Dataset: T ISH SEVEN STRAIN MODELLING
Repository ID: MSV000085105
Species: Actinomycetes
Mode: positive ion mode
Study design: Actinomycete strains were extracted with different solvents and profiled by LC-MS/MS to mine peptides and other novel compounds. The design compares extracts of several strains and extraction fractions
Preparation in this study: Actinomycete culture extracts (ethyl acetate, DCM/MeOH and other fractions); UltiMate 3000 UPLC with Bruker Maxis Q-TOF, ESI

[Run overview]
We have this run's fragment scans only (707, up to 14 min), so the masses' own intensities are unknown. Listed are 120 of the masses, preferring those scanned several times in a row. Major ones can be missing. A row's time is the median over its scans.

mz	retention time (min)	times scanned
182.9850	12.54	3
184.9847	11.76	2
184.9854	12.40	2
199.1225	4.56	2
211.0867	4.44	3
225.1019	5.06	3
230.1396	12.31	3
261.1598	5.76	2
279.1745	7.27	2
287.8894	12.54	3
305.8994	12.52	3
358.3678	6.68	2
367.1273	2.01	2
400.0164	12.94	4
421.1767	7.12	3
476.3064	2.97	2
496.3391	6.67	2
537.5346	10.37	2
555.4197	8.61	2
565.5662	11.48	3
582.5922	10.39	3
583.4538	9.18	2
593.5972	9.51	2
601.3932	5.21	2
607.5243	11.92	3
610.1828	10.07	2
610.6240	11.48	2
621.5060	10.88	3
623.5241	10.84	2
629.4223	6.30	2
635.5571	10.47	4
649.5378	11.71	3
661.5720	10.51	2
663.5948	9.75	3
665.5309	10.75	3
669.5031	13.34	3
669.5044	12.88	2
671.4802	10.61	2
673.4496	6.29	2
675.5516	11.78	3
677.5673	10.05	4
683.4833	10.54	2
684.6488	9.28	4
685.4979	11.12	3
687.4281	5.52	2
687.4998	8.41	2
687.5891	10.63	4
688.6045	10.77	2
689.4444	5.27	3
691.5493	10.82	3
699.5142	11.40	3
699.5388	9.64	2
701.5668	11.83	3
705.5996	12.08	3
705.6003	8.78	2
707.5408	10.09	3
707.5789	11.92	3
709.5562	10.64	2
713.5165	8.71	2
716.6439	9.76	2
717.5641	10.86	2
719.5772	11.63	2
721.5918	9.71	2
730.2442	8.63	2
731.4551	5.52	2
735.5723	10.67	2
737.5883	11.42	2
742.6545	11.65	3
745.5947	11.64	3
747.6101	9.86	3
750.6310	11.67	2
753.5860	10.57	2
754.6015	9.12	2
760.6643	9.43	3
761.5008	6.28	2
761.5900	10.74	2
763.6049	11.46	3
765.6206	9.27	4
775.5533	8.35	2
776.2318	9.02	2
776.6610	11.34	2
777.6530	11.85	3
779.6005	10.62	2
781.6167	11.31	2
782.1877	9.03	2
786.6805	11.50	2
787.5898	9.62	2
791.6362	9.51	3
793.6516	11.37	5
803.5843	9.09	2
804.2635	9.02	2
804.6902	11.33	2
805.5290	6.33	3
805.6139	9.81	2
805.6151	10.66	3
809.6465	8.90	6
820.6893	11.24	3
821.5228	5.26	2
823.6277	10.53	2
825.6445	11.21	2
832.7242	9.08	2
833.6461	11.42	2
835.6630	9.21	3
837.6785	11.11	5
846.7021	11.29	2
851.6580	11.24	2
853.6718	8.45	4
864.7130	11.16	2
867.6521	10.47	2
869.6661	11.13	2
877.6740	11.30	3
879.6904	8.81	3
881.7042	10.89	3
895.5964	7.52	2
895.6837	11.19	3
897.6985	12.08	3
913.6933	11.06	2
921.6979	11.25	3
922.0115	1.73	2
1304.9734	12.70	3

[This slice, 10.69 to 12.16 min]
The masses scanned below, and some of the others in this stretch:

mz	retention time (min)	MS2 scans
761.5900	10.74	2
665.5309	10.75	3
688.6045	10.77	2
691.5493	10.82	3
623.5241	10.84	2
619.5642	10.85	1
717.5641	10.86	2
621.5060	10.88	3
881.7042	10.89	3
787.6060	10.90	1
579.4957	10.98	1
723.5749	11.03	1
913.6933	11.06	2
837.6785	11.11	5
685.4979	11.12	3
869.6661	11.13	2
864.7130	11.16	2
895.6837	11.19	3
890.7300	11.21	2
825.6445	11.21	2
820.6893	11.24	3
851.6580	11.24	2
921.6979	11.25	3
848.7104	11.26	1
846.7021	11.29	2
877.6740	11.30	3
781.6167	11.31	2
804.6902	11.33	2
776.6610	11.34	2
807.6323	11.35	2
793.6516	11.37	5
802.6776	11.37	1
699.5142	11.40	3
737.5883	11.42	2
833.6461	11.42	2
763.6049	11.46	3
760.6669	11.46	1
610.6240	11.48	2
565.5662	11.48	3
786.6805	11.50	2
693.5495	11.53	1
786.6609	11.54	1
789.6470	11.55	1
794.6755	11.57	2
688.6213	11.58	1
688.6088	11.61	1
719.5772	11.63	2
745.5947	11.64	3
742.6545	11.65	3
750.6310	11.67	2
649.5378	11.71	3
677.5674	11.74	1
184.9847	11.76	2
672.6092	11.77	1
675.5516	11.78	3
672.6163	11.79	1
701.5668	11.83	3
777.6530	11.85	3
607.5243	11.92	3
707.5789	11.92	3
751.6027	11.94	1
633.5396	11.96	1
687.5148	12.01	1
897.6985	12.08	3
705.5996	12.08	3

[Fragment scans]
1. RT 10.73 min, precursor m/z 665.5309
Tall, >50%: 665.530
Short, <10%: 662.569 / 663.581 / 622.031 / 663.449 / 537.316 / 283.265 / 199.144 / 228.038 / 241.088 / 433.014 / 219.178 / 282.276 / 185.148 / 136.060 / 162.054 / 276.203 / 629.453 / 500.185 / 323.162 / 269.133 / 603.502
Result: Reads as inorganic or metal-containing ion. This scan alone may not settle the call.

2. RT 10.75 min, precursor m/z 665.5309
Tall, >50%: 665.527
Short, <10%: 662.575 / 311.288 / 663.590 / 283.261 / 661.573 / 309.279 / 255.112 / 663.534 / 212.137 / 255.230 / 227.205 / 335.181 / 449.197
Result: Reads as inorganic or metal-containing ion. This scan alone may not settle the call.

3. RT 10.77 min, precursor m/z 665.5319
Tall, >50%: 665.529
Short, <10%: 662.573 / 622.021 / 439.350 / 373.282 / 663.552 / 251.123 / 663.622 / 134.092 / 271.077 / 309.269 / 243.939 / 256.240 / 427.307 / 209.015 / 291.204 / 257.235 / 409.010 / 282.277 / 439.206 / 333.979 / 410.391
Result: Reads as inorganic or metal-containing ion. This scan alone may not settle the call.

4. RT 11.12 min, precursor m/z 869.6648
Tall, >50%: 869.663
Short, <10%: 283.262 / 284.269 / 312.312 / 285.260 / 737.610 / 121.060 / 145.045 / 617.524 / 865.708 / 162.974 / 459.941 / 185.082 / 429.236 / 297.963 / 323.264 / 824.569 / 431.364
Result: Best ion formula, uncertain: C55H90NaO6+.
Peak formulas, by exact mass: 869.663: precursor; 429.236: C27H34NaO3+; 283.262: C18H35O2+; 185.082: C9H13O4+

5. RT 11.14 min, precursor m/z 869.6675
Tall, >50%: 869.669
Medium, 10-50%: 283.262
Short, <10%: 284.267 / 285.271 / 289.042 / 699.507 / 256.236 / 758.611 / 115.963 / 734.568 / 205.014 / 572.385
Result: Best ion formula, uncertain: C55H90NaO6+.
Peak formulas, by exact mass: 869.669: precursor; 283.262: C18H35O2+

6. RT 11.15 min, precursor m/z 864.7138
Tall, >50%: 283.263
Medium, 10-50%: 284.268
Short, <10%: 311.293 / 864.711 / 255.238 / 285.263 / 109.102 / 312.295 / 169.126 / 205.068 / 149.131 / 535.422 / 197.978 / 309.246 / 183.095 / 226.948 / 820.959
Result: Best ion formula, uncertain: C55H94NO6+.
Peak formulas, by exact mass: 864.711: precursor; 311.293: C20H39O2+; 283.263: C18H35O2+

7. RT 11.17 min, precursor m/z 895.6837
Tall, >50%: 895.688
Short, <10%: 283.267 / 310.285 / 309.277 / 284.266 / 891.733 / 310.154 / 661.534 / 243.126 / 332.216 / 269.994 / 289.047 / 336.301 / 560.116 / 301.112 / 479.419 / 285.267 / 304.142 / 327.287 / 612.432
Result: Best ion formula, uncertain: C50H96NaO11+. This ion alone may not settle the call.

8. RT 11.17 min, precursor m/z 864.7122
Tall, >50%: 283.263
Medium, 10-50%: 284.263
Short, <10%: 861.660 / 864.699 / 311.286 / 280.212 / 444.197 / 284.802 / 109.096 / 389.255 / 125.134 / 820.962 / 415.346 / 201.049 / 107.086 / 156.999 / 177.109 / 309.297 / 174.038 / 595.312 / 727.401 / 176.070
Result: Best ion formula, uncertain: C55H94NO6+.
Peak formulas, by exact mass: 864.699: precursor; 283.263: C18H35O2+

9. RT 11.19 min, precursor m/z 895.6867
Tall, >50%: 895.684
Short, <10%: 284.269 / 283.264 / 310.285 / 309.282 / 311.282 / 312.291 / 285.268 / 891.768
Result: Best ion formula, uncertain: C50H96NaO11+. This ion alone may not settle the call.
Peak formulas, by exact mass: 895.684: precursor; 283.264: C18H35O2+

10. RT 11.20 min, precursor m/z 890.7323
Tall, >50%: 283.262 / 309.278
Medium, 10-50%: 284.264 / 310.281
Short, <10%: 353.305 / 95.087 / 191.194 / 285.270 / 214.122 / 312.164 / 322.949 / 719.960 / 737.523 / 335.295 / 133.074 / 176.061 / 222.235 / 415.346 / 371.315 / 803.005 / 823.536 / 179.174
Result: Best ion formula, uncertain: C50H100NO11+.
Peak formulas, by exact mass: 353.305: C22H41O3+; 309.278: C20H37O2+; 283.262: C18H35O2+
Structure candidates for C50H96O11 [M+NH4]+, most likely first: CCCCCCCCC=CCCCCCCCC(=O)OCCOCCOCCOCCOCCOCCOCCOCCOC(=O)CCCCCCCCCCCCCCC (in silico): 0.20; other: 0.80

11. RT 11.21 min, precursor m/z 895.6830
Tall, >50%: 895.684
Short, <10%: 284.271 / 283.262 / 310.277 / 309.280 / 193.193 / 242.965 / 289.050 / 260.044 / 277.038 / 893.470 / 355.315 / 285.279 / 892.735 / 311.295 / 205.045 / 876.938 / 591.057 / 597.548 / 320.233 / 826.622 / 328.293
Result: Best ion formula, uncertain: C50H96NaO11+. This ion alone may not settle the call.
Peak formulas, by exact mass: 895.684: precursor; 597.548: C37H73O5+; 311.295: C20H39O2+; 309.280: C20H37O2+; 285.279: C18H37O2+; 283.262: C18H35O2+

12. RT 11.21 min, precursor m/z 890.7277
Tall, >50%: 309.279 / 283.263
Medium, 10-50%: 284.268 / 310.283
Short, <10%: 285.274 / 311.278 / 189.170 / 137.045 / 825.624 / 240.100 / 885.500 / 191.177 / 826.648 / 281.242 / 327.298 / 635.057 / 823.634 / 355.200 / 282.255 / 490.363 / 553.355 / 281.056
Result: Best ion formula, uncertain: C50H100NO11+.
Peak formulas, by exact mass: 309.279: C20H37O2+; 283.263: C18H35O2+
Structure candidates for C50H96O11 [M+NH4]+, most likely first: CCCCCCCCC=CCCCCCCCC(=O)OCCOCCOCCOCCOCCOCCOCCOCCOC(=O)CCCCCCCCCCCCCCC (in silico): 0.20; other: 0.80

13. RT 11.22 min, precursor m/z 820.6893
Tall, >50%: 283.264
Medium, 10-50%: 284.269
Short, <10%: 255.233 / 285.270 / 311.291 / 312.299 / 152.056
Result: Tentatively CCCCCCCCCCCCCCCC(=O)OCCOCCOCCOCCOCCOCCOCCOC(=O)CCCCCCCCCCCCCCC or a related isomer (C46H90O10, [M+NH4]+).
Peak formulas, by exact mass: 283.264: C18H35O2+; 255.233: C16H31O2+

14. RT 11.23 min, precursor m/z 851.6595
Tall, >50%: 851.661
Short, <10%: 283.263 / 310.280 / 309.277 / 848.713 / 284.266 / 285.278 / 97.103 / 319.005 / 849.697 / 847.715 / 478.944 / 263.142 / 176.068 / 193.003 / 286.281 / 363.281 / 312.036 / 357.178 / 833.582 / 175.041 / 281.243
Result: C48H92NaO10+; most likely C48H92O10 as [M+Na]+. No structure assigned. Likely class: Glycerolipids. This ion alone may not settle the call.
Peak formulas, by exact mass: 851.661: precursor; 285.278: C18H37O2+; 283.263: C18H35O2+; 281.243: C16H34NaO2+; 263.142: C19H19O+

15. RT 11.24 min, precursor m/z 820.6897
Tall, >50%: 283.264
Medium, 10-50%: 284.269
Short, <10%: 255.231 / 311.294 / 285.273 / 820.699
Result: Tentatively CCCCCCCCCCCCCCCC(=O)OCCOCCOCCOCCOCCOCCOCCOC(=O)CCCCCCCCCCCCCCC or a related isomer (C46H90O10, [M+NH4]+).
Peak formulas, by exact mass: 283.264: C18H35O2+; 255.231: C16H31O2+

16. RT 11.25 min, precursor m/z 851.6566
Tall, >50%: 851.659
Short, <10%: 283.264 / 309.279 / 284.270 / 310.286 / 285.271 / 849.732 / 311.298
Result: C48H92NaO10+; most likely C48H92O10 as [M+Na]+. No structure assigned. Likely class: Glycerolipids. This ion alone may not settle the call.
Peak formulas, by exact mass: 851.659: precursor; 309.279: C20H37O2+; 283.264: C18H35O2+

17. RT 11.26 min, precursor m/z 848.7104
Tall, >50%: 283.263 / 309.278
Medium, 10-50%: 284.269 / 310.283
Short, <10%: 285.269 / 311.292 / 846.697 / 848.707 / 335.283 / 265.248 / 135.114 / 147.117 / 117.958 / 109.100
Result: Best ion formula, uncertain: C48H96NO10+. The selected precursor is its M+2 isotope peak.

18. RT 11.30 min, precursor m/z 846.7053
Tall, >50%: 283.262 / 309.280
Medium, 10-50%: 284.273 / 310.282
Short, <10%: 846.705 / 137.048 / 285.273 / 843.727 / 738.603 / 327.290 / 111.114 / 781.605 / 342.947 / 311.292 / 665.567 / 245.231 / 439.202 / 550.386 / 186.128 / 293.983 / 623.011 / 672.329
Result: Elutes with scan 14, and the two masses fit one molecule, C48H92O10, as [M+Na]+ there and [M+NH4]+ here. So this ion is probably C48H96NO10+.
Peak formulas, by exact mass: 846.705: precursor; 309.280: C20H37O2+; 283.262: C18H35O2+
Structure candidates for C48H92O10 [M+NH4]+, most likely first: CCCCCCCCC=CCCCCCCCC(=O)OCCOCCOCCOCCOCCOCCOCCOC(=O)CCCCCCCCCCCCCCC (in silico): 0.22; other: 0.78

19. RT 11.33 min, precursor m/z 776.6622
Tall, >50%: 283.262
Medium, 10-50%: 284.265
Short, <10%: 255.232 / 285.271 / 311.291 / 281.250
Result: Best ion formula, uncertain: C44H90NO9+.
Peak formulas, by exact mass: 283.262: C18H35O2+; 255.232: C16H31O2+
Structure candidates for C44H86O9 [M+NH4]+, most likely first: CCCCCCCCCCCCCCCC(=O)OCCOCCOCCOCCOCCOCCOC(=O)CCCCCCCCCCCCCCC: 0.45; other: 0.55

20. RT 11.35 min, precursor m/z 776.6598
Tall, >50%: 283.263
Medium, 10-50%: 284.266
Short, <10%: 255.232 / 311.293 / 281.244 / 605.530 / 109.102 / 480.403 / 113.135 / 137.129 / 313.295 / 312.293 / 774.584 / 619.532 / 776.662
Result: Best ion formula, uncertain: C44H90NO9+.
Peak formulas, by exact mass: 776.662: precursor; 283.263: C18H35O2+; 255.232: C16H31O2+
Structure candidates for C44H86O9 [M+NH4]+, most likely first: CCCCCCCCCCCCCCCC(=O)OCCOCCOCCOCCOCCOCCOC(=O)CCCCCCCCCCCCCCC: 0.45; other: 0.55

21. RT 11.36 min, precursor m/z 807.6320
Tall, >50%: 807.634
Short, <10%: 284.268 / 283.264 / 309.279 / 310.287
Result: Best ion formula, uncertain: C46H88NaO9+. This ion alone may not settle the call.
Peak formulas, by exact mass: 807.634: precursor; 309.279: C20H37O2+; 283.264: C18H35O2+

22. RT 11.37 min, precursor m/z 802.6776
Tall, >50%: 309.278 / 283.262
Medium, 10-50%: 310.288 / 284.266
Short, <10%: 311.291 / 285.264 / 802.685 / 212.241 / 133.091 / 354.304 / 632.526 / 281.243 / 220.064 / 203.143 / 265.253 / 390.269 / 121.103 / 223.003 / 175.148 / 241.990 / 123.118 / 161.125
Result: Best ion formula, uncertain: C46H92NO9+.
Peak formulas, by exact mass: 309.278: C20H37O2+; 283.262: C18H35O2+
Structure candidates for C46H88O9 [M+NH4]+, most likely first: CCCCCCCCC=CCCCCCCCC(=O)OCCOCCOCCOCCOCCOCCOC(=O)CCCCCCCCCCCCCCC (in silico): 0.19; other: 0.81

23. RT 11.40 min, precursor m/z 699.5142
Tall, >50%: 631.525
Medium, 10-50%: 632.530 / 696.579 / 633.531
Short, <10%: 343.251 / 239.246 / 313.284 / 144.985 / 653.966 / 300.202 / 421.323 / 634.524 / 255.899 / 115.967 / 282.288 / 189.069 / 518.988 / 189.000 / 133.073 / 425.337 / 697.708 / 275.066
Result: Reads as inorganic or metal-containing ion.

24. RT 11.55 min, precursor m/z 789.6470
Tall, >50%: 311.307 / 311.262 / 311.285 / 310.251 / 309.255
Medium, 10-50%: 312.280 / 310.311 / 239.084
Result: Tentatively the lipid PC O-36:2 (C44H86NO7P, [M+NH4]+).
Peak formulas, by exact mass: 311.307: C19H39N2O+; 310.311: C20H40NO+

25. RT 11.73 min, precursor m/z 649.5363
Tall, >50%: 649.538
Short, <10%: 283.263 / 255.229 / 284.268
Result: C38H74NaO6+; most likely C38H74O6 as [M+Na]+. No structure assigned. This ion alone may not settle the call.
Peak formulas, by exact mass: 649.538: precursor; 283.263: C18H35O2+; 255.229: C16H31O2+

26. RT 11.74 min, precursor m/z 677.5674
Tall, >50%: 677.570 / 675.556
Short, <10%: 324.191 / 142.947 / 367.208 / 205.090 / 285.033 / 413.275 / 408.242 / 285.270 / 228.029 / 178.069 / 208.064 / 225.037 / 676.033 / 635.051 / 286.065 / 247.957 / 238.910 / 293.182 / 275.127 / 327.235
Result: Best ion formula, uncertain: C40H78NaO6+. This ion alone may not settle the call.

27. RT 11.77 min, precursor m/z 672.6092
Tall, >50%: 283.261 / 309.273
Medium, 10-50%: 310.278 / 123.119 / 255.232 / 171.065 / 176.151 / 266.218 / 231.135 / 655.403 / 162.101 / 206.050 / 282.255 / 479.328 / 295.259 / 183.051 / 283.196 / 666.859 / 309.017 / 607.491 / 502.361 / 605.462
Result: Best ion formula, uncertain: C40H82NO6+. This scan alone may not settle the call. Much of the strong signal is not assigned to this ion.

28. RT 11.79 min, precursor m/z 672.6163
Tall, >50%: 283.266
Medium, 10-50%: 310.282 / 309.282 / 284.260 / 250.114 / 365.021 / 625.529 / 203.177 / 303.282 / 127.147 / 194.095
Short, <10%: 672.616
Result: Best ion formula, uncertain: C40H82NO6+. This scan alone may not settle the call.

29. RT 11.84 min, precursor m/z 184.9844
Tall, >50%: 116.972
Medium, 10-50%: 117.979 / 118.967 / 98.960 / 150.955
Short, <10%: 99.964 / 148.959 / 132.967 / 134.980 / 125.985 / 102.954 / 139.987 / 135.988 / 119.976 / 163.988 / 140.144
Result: Reads as inorganic or metal-containing ion.

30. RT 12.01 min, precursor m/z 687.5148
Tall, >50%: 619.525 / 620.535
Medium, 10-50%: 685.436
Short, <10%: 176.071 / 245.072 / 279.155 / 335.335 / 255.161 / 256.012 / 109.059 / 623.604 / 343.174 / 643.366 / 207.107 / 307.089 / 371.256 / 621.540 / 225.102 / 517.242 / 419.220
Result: Reads as inorganic or metal-containing ion.

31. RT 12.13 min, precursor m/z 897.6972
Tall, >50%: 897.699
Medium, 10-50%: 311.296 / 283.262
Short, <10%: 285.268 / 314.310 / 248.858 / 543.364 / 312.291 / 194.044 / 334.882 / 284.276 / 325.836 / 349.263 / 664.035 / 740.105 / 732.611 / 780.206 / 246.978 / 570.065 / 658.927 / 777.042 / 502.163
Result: Ion formula C50H98NaO11+; adduct and structure open. This ion alone may not settle the call.

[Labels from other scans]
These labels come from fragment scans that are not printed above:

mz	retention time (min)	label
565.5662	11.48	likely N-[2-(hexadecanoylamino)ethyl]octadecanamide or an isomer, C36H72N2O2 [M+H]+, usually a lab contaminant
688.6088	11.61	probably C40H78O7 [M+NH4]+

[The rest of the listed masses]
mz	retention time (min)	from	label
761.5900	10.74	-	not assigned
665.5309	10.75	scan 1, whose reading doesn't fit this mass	not assigned
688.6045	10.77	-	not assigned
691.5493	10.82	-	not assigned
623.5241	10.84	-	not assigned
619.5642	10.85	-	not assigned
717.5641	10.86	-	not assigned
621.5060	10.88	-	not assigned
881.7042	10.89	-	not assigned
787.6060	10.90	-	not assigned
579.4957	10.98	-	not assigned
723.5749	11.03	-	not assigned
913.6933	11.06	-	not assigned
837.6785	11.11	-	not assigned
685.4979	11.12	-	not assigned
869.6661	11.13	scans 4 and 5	tentatively C55H90NaO6+
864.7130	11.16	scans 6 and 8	tentatively C55H94NO6+
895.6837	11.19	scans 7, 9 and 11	tentatively C50H96NaO11+
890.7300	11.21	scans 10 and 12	tentatively C50H100NO11+
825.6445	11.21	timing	probably [M+Na]+ of the molecule that gives 820.6893 (C46H90O10), usually a lab contaminant
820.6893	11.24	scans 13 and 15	tentatively CCCCCCCCCCCCCCCC(=O)OCCOCCOCCOCCOCCOCCOCCOC(=O)CCCCCCCCCCCCCCC or an isomer, C46H90O10 [M+NH4]+, usually a lab contaminant
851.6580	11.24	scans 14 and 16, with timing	probably [M+Na]+ of the molecule that gives 846.7021 (C48H92O10)
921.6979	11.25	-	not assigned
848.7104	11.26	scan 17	perhaps an isotope peak of C48H96NO10+
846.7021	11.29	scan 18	probably C48H92O10 [M+NH4]+
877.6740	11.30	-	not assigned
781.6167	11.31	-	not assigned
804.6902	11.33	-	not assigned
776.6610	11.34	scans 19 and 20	tentatively C44H90NO9+
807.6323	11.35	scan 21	tentatively C46H88NaO9+
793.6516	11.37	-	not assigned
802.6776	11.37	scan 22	tentatively C46H92NO9+
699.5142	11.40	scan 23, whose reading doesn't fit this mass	not assigned
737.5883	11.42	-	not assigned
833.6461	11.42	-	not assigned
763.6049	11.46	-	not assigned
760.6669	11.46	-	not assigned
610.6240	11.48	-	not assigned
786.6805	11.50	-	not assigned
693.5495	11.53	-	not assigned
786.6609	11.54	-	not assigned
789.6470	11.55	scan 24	tentatively PC O-36:2, C44H86NO7P [M+NH4]+
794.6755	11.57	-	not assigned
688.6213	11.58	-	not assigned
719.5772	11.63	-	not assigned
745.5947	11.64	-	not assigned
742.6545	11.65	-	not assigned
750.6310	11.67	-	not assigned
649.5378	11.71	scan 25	probably C38H74O6 [M+Na]+
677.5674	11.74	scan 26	tentatively C40H78NaO6+
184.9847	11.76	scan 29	probably an inorganic or metal-containing ion
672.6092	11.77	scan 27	tentatively C40H82NO6+ (the spectrum may be mixed)
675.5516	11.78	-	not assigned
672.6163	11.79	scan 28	tentatively C40H82NO6+
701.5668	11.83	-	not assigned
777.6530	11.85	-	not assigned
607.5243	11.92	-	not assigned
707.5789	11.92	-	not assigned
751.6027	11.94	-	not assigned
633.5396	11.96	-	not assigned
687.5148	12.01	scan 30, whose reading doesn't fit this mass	not assigned
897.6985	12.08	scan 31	probably C50H98NaO11+
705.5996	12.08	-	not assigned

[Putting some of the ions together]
- At 11.24 min, 2 masses probably come from one molecule, tentatively CCCCCCCCCCCCCCCC(=O)OCCOCCOCCOCCOCCOCCOCCOC(=O)CCCCCCCCCCCCCCC or an isomer (C46H90O10), usually a lab contaminant: 820.6893 [M+NH4]+ and 825.6445 [M+Na]+.
- At 11.29 min, 2 masses probably come from one molecule, C48H92O10: 846.7021 [M+NH4]+ and 851.6580 [M+Na]+.